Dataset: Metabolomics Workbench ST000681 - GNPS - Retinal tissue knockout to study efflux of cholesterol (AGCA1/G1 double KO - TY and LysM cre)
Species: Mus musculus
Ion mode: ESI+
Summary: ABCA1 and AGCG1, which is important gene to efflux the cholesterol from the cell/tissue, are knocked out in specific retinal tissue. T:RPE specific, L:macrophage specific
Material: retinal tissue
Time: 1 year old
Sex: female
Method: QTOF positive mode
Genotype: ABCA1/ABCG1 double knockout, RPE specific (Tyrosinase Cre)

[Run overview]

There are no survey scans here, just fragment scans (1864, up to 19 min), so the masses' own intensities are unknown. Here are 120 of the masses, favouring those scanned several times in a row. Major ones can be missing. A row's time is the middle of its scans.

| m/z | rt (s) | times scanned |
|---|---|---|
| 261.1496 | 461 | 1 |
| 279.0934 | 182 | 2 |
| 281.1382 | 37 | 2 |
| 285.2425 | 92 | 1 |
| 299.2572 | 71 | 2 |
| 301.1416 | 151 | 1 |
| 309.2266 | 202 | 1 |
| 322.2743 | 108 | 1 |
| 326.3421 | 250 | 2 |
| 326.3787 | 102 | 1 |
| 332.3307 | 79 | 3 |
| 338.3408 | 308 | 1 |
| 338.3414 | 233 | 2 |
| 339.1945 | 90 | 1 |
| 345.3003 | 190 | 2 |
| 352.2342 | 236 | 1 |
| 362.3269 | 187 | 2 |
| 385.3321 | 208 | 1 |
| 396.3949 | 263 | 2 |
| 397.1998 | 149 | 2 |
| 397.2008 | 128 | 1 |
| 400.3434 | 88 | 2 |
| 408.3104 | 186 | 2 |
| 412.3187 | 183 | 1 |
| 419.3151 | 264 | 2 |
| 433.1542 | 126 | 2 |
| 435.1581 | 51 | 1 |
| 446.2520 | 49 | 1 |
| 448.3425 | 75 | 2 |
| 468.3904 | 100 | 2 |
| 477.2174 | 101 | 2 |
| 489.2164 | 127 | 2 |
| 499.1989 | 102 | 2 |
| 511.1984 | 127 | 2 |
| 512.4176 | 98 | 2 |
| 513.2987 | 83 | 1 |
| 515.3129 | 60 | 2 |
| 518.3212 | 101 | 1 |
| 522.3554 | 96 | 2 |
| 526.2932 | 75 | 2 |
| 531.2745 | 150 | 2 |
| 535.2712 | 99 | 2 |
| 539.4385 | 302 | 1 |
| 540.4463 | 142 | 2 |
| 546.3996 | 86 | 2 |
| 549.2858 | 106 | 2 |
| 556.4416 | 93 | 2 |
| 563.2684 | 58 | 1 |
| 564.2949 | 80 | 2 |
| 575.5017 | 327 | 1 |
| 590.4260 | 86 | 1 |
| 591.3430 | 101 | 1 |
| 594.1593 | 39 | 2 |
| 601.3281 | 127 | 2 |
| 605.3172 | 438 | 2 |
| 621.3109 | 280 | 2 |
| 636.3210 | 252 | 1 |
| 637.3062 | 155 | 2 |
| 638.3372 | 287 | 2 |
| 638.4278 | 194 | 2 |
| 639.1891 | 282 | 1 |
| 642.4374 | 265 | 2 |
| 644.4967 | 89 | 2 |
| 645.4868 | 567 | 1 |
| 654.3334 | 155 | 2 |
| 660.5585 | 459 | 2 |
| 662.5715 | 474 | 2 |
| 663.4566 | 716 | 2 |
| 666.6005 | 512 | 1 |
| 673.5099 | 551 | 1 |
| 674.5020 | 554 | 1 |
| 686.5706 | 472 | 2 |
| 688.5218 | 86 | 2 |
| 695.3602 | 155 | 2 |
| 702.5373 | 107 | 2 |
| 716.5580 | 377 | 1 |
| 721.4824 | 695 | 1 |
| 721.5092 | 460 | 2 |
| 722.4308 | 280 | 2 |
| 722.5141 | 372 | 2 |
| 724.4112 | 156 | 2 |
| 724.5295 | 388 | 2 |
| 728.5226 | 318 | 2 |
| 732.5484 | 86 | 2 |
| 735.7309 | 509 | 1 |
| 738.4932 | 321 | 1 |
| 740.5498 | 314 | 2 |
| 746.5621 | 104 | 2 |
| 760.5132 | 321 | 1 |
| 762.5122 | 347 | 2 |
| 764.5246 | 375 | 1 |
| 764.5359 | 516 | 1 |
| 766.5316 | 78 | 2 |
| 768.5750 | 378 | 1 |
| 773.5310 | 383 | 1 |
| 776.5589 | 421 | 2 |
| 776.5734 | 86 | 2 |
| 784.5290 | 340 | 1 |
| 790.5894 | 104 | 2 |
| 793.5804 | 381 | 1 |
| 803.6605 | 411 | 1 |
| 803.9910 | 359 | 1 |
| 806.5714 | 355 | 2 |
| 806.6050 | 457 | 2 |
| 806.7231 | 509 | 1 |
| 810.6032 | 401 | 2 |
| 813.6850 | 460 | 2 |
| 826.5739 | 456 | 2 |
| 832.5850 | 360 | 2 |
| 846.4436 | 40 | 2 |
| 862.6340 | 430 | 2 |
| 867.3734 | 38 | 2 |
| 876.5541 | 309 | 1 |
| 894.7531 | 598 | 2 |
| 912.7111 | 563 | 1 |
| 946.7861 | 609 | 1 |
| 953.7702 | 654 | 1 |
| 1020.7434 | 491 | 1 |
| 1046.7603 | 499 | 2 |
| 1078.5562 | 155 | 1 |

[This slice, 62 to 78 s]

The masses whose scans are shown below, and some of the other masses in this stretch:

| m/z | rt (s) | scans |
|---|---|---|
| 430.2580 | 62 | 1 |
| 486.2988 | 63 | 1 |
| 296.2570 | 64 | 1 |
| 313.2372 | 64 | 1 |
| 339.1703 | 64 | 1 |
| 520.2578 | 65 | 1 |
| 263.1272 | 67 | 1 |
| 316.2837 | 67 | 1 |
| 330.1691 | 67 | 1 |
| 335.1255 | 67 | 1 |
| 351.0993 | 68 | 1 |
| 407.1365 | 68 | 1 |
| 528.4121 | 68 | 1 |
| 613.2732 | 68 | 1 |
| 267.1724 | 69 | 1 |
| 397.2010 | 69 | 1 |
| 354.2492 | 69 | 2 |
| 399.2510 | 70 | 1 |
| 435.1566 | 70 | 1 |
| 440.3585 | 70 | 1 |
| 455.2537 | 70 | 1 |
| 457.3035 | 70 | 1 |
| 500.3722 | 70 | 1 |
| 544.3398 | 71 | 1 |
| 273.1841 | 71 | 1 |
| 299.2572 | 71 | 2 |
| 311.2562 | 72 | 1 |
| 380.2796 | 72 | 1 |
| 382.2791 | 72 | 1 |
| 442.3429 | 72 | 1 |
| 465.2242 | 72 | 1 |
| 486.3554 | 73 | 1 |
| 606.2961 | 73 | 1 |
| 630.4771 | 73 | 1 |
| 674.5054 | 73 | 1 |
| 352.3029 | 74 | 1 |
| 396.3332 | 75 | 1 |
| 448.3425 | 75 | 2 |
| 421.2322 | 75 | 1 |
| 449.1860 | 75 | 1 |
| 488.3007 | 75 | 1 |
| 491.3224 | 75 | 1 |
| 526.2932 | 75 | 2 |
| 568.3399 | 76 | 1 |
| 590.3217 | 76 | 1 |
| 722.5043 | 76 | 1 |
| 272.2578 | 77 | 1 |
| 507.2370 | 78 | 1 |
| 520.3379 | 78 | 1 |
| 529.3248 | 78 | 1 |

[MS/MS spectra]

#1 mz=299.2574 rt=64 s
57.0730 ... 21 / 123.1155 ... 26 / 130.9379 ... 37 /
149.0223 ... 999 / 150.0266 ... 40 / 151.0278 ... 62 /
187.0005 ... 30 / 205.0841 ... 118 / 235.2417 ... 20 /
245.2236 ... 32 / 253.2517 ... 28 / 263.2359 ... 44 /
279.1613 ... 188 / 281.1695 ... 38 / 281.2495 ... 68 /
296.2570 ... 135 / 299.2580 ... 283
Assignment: Composition C18H35O3+; not identified further. A better scan would help confirm this.

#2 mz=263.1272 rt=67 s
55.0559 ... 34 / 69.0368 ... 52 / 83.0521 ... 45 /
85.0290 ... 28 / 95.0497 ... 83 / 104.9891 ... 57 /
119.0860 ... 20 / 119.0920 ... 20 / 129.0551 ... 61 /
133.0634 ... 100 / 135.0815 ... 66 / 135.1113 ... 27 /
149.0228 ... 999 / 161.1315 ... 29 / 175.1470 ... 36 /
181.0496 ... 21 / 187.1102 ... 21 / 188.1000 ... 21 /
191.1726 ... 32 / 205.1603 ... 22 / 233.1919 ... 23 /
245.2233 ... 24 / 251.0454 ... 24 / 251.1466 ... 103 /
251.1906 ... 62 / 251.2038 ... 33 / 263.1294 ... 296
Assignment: Best ion formula, uncertain: C15H19O4+. A better scan would help confirm this.
Ranked candidates for C15H18O4 [M+H]+:
- 0.11 C=C1C(=O)OCC1CC(=O)C(C)=CC(=O)C=C(C)C
- 0.03 CC(C=O)=CC(=O)CC1(C)CCC(c2ccoc2)O1
- 0.86 none of these
Peaks:
- 263.1294 precursor
- 149.0228 C8H5O3+ (loss of C7H14O)
- 129.0551 C6H9O3+ (loss of C9H10O)
- 95.0497 C6H7O+ (loss of C9H12O3)

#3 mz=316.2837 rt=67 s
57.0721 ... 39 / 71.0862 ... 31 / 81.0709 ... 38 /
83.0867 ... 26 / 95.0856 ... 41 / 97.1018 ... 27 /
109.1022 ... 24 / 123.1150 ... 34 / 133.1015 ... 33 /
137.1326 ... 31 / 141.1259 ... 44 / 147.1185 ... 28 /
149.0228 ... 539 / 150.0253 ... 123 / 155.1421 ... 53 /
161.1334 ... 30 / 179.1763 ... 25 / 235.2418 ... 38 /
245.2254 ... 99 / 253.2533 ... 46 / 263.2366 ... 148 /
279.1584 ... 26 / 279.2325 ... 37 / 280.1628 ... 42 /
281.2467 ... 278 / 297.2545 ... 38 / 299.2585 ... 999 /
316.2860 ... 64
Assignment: Likely formula C18H34O3 ([M+NH4]+, ion C18H38NO3+).
Ranked candidates for C18H34O3 [M+NH4]+:
- 0.11 10-Oxooctadecanoic acid, CCCCCCCCC(=O)CCCCCCCCC(=O)O
- 0.11 FA 18:1+1O, CCCCCCCCC1OC1CCCCCCCC(=O)O
- 0.10 9-Oxooctadecanoic acid, CCCCCCCCCC(=O)CCCCCCCC(=O)O
- 0.04 12-Oxooctadecanoic acid, CCCCCCC(=O)CCCCCCCCCCC(=O)O
- 0.04 11-Oxooctadecanoic acid, CCCCCCCC(=O)CCCCCCCCCC(=O)O
- 0.60 none of these
Peaks:
- 316.2860 precursor
- 299.2585 C18H35O3+ (loss of NH3)
- 281.2467 C18H33O2+ (loss of H2O + NH3)
- 263.2366 C18H31O+ (loss of 2 H2O + NH3)
- 253.2533 C17H33O+ (loss of CH5NO2)
- 245.2254 C18H29+
- 155.1421 C10H19O+ (loss of C8H19NO2)
- 95.0856 C7H11+

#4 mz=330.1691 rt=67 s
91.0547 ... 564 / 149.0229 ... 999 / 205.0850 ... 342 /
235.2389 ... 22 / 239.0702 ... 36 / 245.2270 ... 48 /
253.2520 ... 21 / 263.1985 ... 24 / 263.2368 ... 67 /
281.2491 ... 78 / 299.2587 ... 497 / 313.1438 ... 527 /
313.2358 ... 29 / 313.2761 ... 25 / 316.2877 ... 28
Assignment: [M+NH4]+ of C19H20O4: Benzyl butyl phthalate, CCCCOC(=O)c1ccccc1C(=O)OCc1ccccc1, or an isomer much like it. Likely class: Benzene and substituted derivatives.
Peaks:
- 313.1438 C19H21O4+ (loss of NH3)
- 205.0850 C12H13O3+ (loss of C7H11NO)
- 149.0229 C8H5O3+ (loss of C11H19NO)
- 91.0547 C7H7+

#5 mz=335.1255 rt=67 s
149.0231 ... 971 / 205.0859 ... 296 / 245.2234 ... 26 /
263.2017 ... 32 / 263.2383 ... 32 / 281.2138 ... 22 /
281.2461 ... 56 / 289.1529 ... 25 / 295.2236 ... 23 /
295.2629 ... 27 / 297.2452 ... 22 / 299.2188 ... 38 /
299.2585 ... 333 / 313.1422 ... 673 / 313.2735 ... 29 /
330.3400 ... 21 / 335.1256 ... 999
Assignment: Elutes with scan 4, and the two masses fit one molecule, C19H20O4, as [M+NH4]+ there and [M+Na]+ here. Without that clue: Composition C16H24KO5+; not identified further. This ion alone may not settle the call.
Peaks:
- 335.1256 precursor
- 205.0859 C12H13O3+
- 149.0231 C8H5O3+

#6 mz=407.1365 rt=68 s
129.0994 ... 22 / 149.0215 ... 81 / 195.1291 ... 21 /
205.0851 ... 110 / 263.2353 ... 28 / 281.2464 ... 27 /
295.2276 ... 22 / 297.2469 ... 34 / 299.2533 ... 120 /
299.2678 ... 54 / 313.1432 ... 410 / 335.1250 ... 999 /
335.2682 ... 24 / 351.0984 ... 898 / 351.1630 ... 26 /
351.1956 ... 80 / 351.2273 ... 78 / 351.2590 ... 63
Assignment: Tentative formulas, best first: C21H19N4O5+ 0.08.

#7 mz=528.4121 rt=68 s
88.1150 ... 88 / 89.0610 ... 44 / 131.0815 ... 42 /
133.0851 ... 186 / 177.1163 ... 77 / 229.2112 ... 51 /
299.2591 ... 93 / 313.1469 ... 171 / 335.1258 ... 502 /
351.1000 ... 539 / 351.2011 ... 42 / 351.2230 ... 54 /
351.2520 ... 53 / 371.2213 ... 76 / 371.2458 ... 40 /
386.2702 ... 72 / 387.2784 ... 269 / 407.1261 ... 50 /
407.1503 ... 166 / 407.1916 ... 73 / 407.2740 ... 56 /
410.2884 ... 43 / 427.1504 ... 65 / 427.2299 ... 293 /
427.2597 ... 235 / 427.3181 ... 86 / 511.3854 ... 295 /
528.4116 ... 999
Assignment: Best ion formula, uncertain: C26H58NO9+. Much of the strong signal is not assigned to this ion.

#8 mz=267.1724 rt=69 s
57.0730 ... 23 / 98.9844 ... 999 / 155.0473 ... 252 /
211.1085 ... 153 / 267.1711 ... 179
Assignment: Tributyl phosphate, CCCCOP(=O)(OCCCC)OCCCC; C12H27O4P, [M+H]+. No standard was run. Likely class: Organic phosphoric acids and derivatives.
Ranked candidates for C12H27O4P [M+H]+:
- 0.92 Tributyl phosphate, CCCCOP(=O)(OCCCC)OCCCC
- 0.08 none of these
Peaks:
- 267.1711 precursor
- 211.1085 C8H20O4P+ (*OP(=O)(OCCCC)OCCCC)
- 155.0473 C4H12O4P+ (loss of C8H16)
- 98.9844 H4O4P+ (loss of C12H24)

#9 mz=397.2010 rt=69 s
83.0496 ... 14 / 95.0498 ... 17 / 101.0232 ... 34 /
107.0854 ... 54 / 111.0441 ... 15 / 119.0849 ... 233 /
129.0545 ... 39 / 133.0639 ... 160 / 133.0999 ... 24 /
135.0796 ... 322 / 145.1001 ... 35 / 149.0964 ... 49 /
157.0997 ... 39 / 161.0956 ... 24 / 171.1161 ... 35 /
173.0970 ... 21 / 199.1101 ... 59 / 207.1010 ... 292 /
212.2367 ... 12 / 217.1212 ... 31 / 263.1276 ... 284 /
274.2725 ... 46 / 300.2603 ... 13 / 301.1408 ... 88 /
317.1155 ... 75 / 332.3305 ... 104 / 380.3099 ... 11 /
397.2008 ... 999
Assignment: Best ion formula, uncertain: C24H29O5+.
Ranked candidates for C24H30O6 [M+H-H2O]+:
- 0.10 Dimethyldibenzylidene sorbitol, Cc1ccc(C2OC3COC(c4ccc(C)c(C)c4)OC3C(C(O)CO)O2)cc1C
- 0.03 Cc1cc(C)cc(C2OC3COC(c4cc(C)cc(C)c4)OC3C(C(O)CO)O2)c1
- 0.87 none of these
Peaks:
- 397.2008 precursor
- 317.1155 C21H17O3+
- 263.1276 C15H19O4+ (loss of C9H10O)
- 217.1212 C14H17O2+ (loss of C10H12O3)
- 207.1010 C12H15O3+ (loss of C12H14O2)
- 171.1161 C13H15+
- 161.0956 C11H13O+
- 149.0964 C10H13O+
- 145.1001 C11H13+
- 135.0796 C9H11O+
- 133.0639 C9H9O+
- 129.0545 C6H9O3+
- 119.0849 C9H11+
- 111.0441 C6H7O2+
- 107.0854 C8H11+
- 101.0232 C4H5O3+
- 95.0498 C6H7O+
- 83.0496 C5H7O+

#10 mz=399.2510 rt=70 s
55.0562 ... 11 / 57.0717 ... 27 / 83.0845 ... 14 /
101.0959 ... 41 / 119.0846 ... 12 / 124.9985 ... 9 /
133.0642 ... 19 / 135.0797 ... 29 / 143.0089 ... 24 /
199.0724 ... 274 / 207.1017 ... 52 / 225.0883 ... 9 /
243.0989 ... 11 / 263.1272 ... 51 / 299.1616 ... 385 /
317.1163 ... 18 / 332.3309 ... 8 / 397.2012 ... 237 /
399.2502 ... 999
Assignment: [M+H]+ of C18H39O7P; probably Tri(butoxyethyl)phosphate, CCCCOCCOP(=O)(OCCOCCCC)OCCOCCCC or a near isomer.
Ranked candidates for C18H39O7P [M+H]+:
- 0.56 Tri(butoxyethyl)phosphate, CCCCOCCOP(=O)(OCCOCCCC)OCCOCCCC
- 0.10 tris[1-(2-methylpropoxy)ethyl] phosphate, CC(C)COC(C)OP(=O)(OC(C)OCC(C)C)OC(C)OCC(C)C
- 0.34 none of these
Peaks:
- 399.2502 precursor
- 299.1616 C12H28O6P+ (loss of C6H12O)
- 207.1017 C12H15O3+
- 199.0724 C6H16O5P+
- 135.0797 C9H11O+
- 133.0642 C9H9O+
- 101.0959 C6H13O+

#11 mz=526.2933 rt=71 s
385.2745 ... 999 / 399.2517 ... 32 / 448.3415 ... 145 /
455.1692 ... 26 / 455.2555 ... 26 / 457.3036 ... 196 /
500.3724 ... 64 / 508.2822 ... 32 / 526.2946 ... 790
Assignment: [M+H]+ of LPE 22:6, C27H44NO7P (rule-based lipid annotation).
Peaks:
- 526.2946 precursor
- 385.2745 C25H37O3+ (loss of C2H8NO4P)

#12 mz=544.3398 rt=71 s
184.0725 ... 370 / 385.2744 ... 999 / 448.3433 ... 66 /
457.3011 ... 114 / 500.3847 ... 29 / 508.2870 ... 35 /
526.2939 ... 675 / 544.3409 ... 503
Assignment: Likely the lipid LPC 20:4 (C28H50NO7P, [M+H]+).
Peaks:
- 544.3409 precursor
- 448.3433 C27H46NO4+ (loss of CH5O3P)
- 385.2744 C25H37O3+
- 184.0725 C5H15NO4P+

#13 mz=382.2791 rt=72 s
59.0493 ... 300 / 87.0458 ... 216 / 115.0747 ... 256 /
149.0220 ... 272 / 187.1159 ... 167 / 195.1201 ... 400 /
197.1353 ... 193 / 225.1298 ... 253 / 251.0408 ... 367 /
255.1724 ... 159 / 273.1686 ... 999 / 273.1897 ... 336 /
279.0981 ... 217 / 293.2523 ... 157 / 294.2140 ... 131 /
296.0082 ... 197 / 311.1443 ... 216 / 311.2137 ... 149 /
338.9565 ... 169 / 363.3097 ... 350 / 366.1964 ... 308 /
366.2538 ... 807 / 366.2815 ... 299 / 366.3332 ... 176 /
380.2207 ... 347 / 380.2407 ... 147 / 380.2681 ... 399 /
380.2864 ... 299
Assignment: Small ions: 59.0493 C3H7O+.

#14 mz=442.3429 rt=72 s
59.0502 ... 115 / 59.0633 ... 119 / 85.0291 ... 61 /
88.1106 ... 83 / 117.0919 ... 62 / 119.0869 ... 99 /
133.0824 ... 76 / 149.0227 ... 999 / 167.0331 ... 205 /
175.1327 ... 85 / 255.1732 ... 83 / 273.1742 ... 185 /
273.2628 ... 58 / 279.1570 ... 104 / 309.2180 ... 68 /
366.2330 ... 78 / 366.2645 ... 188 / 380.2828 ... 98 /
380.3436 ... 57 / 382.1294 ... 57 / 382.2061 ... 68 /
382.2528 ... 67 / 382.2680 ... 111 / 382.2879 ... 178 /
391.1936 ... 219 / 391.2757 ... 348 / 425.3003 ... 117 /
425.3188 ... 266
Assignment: Small ions: 85.0291 C4H5O2+. Tentative formulas, best first: C27H44N3O2+ 0.42.

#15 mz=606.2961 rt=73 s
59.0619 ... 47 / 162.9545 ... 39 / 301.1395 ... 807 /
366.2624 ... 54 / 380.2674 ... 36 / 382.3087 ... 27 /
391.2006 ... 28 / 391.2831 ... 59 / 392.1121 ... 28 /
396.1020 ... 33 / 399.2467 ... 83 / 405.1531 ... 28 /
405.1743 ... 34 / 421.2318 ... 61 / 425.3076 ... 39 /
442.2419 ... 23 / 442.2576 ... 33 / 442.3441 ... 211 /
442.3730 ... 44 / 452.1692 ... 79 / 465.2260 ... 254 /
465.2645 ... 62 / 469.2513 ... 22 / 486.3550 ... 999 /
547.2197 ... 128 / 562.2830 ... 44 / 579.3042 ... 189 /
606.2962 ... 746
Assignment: Best ion formula, uncertain: C30H50KNO7P+. This ion alone may not settle the call.

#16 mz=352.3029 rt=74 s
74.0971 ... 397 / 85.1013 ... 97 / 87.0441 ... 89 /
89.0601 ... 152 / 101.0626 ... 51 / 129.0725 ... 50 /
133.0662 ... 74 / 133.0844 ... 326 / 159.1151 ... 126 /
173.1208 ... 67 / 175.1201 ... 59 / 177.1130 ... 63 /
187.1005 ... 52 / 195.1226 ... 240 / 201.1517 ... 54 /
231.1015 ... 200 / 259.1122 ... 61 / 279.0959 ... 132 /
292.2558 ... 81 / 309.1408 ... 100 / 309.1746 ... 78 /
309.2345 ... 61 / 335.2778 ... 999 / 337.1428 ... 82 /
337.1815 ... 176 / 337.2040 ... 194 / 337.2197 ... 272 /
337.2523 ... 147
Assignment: Small ions: 89.0601 C4H9O2+, 87.0441 C4H7O2+, 85.1013 C6H13+, 74.0971 C4H12N+.

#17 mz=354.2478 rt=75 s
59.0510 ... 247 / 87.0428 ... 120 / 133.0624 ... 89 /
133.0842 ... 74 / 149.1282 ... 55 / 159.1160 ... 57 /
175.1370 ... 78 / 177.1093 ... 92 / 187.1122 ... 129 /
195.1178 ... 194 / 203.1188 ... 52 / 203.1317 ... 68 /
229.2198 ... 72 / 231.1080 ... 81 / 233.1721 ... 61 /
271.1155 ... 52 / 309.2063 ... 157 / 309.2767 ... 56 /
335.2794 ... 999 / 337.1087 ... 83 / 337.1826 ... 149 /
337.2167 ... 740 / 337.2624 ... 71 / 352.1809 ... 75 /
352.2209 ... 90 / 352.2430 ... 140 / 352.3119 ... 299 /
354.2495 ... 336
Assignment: Small ions: 149.1282 C6H17N2O2+.

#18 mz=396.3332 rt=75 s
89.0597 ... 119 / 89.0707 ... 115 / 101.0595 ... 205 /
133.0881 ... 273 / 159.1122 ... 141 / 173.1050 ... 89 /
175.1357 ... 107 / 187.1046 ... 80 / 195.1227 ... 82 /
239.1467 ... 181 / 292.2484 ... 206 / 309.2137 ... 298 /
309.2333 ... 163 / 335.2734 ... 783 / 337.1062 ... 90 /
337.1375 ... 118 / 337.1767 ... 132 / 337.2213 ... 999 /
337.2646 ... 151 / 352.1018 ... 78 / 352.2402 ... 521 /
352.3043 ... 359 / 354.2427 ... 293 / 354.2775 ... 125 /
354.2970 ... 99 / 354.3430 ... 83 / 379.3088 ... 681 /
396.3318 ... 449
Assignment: Small ions: 89.0707 C3H9N2O+, 89.0597 C4H9O2+.

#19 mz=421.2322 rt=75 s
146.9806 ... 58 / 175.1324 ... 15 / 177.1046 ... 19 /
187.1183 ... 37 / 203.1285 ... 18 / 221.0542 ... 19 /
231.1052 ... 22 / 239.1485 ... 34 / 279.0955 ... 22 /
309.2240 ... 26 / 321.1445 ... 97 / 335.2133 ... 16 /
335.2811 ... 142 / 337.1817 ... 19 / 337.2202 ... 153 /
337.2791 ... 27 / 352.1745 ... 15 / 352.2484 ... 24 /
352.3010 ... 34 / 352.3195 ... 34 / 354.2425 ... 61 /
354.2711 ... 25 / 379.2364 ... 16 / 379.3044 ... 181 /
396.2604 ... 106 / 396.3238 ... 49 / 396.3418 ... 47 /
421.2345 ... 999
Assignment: Best ion formula, uncertain: C18H39NaO7P+.

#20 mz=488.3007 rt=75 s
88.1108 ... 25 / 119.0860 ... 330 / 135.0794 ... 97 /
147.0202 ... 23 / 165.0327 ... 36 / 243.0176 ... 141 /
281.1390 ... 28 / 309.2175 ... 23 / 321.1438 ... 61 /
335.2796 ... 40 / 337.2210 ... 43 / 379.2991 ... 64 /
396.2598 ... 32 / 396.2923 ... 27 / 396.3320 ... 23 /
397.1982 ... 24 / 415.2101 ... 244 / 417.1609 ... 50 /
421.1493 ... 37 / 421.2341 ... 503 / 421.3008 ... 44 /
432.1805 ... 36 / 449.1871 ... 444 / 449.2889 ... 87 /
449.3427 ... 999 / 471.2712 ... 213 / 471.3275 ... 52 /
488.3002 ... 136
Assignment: Mass differences fit NH3 to 471.2712. Small ions: 119.0860 C9H11+.

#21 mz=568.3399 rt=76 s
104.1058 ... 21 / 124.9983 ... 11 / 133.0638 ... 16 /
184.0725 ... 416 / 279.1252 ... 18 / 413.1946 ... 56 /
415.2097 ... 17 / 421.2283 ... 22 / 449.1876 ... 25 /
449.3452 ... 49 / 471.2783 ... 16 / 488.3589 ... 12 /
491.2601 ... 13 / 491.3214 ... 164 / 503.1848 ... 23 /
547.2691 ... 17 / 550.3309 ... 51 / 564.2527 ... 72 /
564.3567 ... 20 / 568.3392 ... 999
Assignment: lysophosphatidylcholine; LPC 22:6; C30H50NO7P; [M+H]+. The chain is known only by its carbons and double bonds.
Peaks:
- 568.3392 precursor
- 550.3309 C30H49NO6P+ (loss of H2O)
- 413.1946 C20H32NO6P+•
- 184.0725 C5H15NO4P+

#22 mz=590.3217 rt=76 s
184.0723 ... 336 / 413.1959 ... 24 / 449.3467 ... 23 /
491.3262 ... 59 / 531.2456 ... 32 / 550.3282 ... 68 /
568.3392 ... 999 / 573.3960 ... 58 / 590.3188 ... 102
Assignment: Appears at about the same time as scan 21, and the two masses fit one molecule, C30H50NO7P, as [M+H]+ there and [M+Na]+ here. That would make the ion C30H50NNaO7P+.

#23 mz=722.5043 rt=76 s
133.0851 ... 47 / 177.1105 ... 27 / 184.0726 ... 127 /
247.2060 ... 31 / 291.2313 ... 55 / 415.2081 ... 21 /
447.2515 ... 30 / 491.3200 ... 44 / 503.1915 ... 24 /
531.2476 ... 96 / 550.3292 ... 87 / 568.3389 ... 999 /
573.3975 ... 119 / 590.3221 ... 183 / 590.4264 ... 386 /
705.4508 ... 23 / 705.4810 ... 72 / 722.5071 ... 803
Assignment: Best ion formula, uncertain: C37H72NO12+. A better scan would help confirm this.

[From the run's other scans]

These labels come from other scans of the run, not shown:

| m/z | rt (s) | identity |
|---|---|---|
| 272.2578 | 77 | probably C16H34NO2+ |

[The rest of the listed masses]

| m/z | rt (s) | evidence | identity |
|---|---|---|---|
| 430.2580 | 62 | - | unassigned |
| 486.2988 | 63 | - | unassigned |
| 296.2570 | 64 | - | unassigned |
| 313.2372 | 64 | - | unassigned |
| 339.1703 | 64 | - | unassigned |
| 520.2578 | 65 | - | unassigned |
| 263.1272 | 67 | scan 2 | tentatively C15H19O4+ |
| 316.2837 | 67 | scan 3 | probably C18H34O3 [M+NH4]+ |
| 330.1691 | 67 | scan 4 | Benzyl butyl phthalate or an isomer, C19H20O4 [M+NH4]+, usually a lab contaminant |
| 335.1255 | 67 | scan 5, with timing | probably C16H24KO5+, though it may just be [M+Na]+ of the molecule that gives 330.1691 (Benzyl butyl phthalate or an isomer), usually a lab contaminant |
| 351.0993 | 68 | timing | probably [M+K]+ of the molecule that gives 330.1691 (Benzyl butyl phthalate or an isomer), usually a lab contaminant |
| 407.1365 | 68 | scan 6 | unassigned |
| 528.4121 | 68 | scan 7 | tentatively C26H58NO9+ (the spectrum may be mixed) |
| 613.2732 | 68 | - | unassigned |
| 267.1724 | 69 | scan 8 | Tributyl phosphate, C12H27O4P [M+H]+, usually a lab contaminant |
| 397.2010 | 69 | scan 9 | tentatively C24H29O5+ |
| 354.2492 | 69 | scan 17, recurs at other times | unassigned (perhaps background, or a peak's tail) |
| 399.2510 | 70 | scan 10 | likely Tri(butoxyethyl)phosphate or an isomer, C18H39O7P [M+H]+, usually a lab contaminant |
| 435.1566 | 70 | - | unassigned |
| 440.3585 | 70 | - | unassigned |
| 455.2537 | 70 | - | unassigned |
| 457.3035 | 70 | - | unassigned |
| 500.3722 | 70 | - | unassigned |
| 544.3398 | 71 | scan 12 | likely LPC 20:4, C28H50NO7P [M+H]+ |
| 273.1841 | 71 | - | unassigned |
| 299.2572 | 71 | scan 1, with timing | probably [M+H]+ of the molecule that gives 316.2837 (C18H34O3) |
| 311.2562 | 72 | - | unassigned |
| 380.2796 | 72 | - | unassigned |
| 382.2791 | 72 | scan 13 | unassigned |
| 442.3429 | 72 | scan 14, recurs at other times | unassigned (perhaps background, or a peak's tail) |
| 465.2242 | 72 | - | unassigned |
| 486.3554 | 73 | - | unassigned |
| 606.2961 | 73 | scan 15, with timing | probably [M+K]+ of the molecule that gives 568.3399 (LPC 22:6) |
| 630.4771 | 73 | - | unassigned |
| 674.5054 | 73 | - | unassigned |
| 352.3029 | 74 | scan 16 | unassigned |
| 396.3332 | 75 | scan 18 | unassigned |
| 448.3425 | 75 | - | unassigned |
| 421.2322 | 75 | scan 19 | tentatively C18H39NaO7P+ |
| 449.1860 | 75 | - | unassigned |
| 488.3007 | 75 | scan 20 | unassigned |
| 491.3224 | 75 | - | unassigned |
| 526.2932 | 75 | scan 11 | LPE 22:6, C27H44NO7P [M+H]+ |
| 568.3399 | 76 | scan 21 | LPC 22:6, C30H50NO7P [M+H]+ |
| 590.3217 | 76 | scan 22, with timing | probably [M+Na]+ of the molecule that gives 568.3399 (LPC 22:6) |
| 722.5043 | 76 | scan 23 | tentatively C37H72NO12+ |
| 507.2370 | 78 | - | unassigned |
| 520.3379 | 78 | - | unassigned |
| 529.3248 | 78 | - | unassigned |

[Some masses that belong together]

- At 67 s, 2 masses probably come from one molecule, C18H34O3: 316.2837 [M+NH4]+ and 299.2572 [M+H]+.
- At 67 s, 2 masses probably come from one molecule, Benzyl butyl phthalate or an isomer (C19H20O4), usually a lab contaminant: 330.1691 [M+NH4]+ and 351.0993 [M+K]+.
- At 76 s, 3 masses probably come from one molecule, LPC 22:6 (C30H50NO7P): 568.3399 [M+H]+, 590.3217 [M+Na]+ and 606.2961 [M+K]+.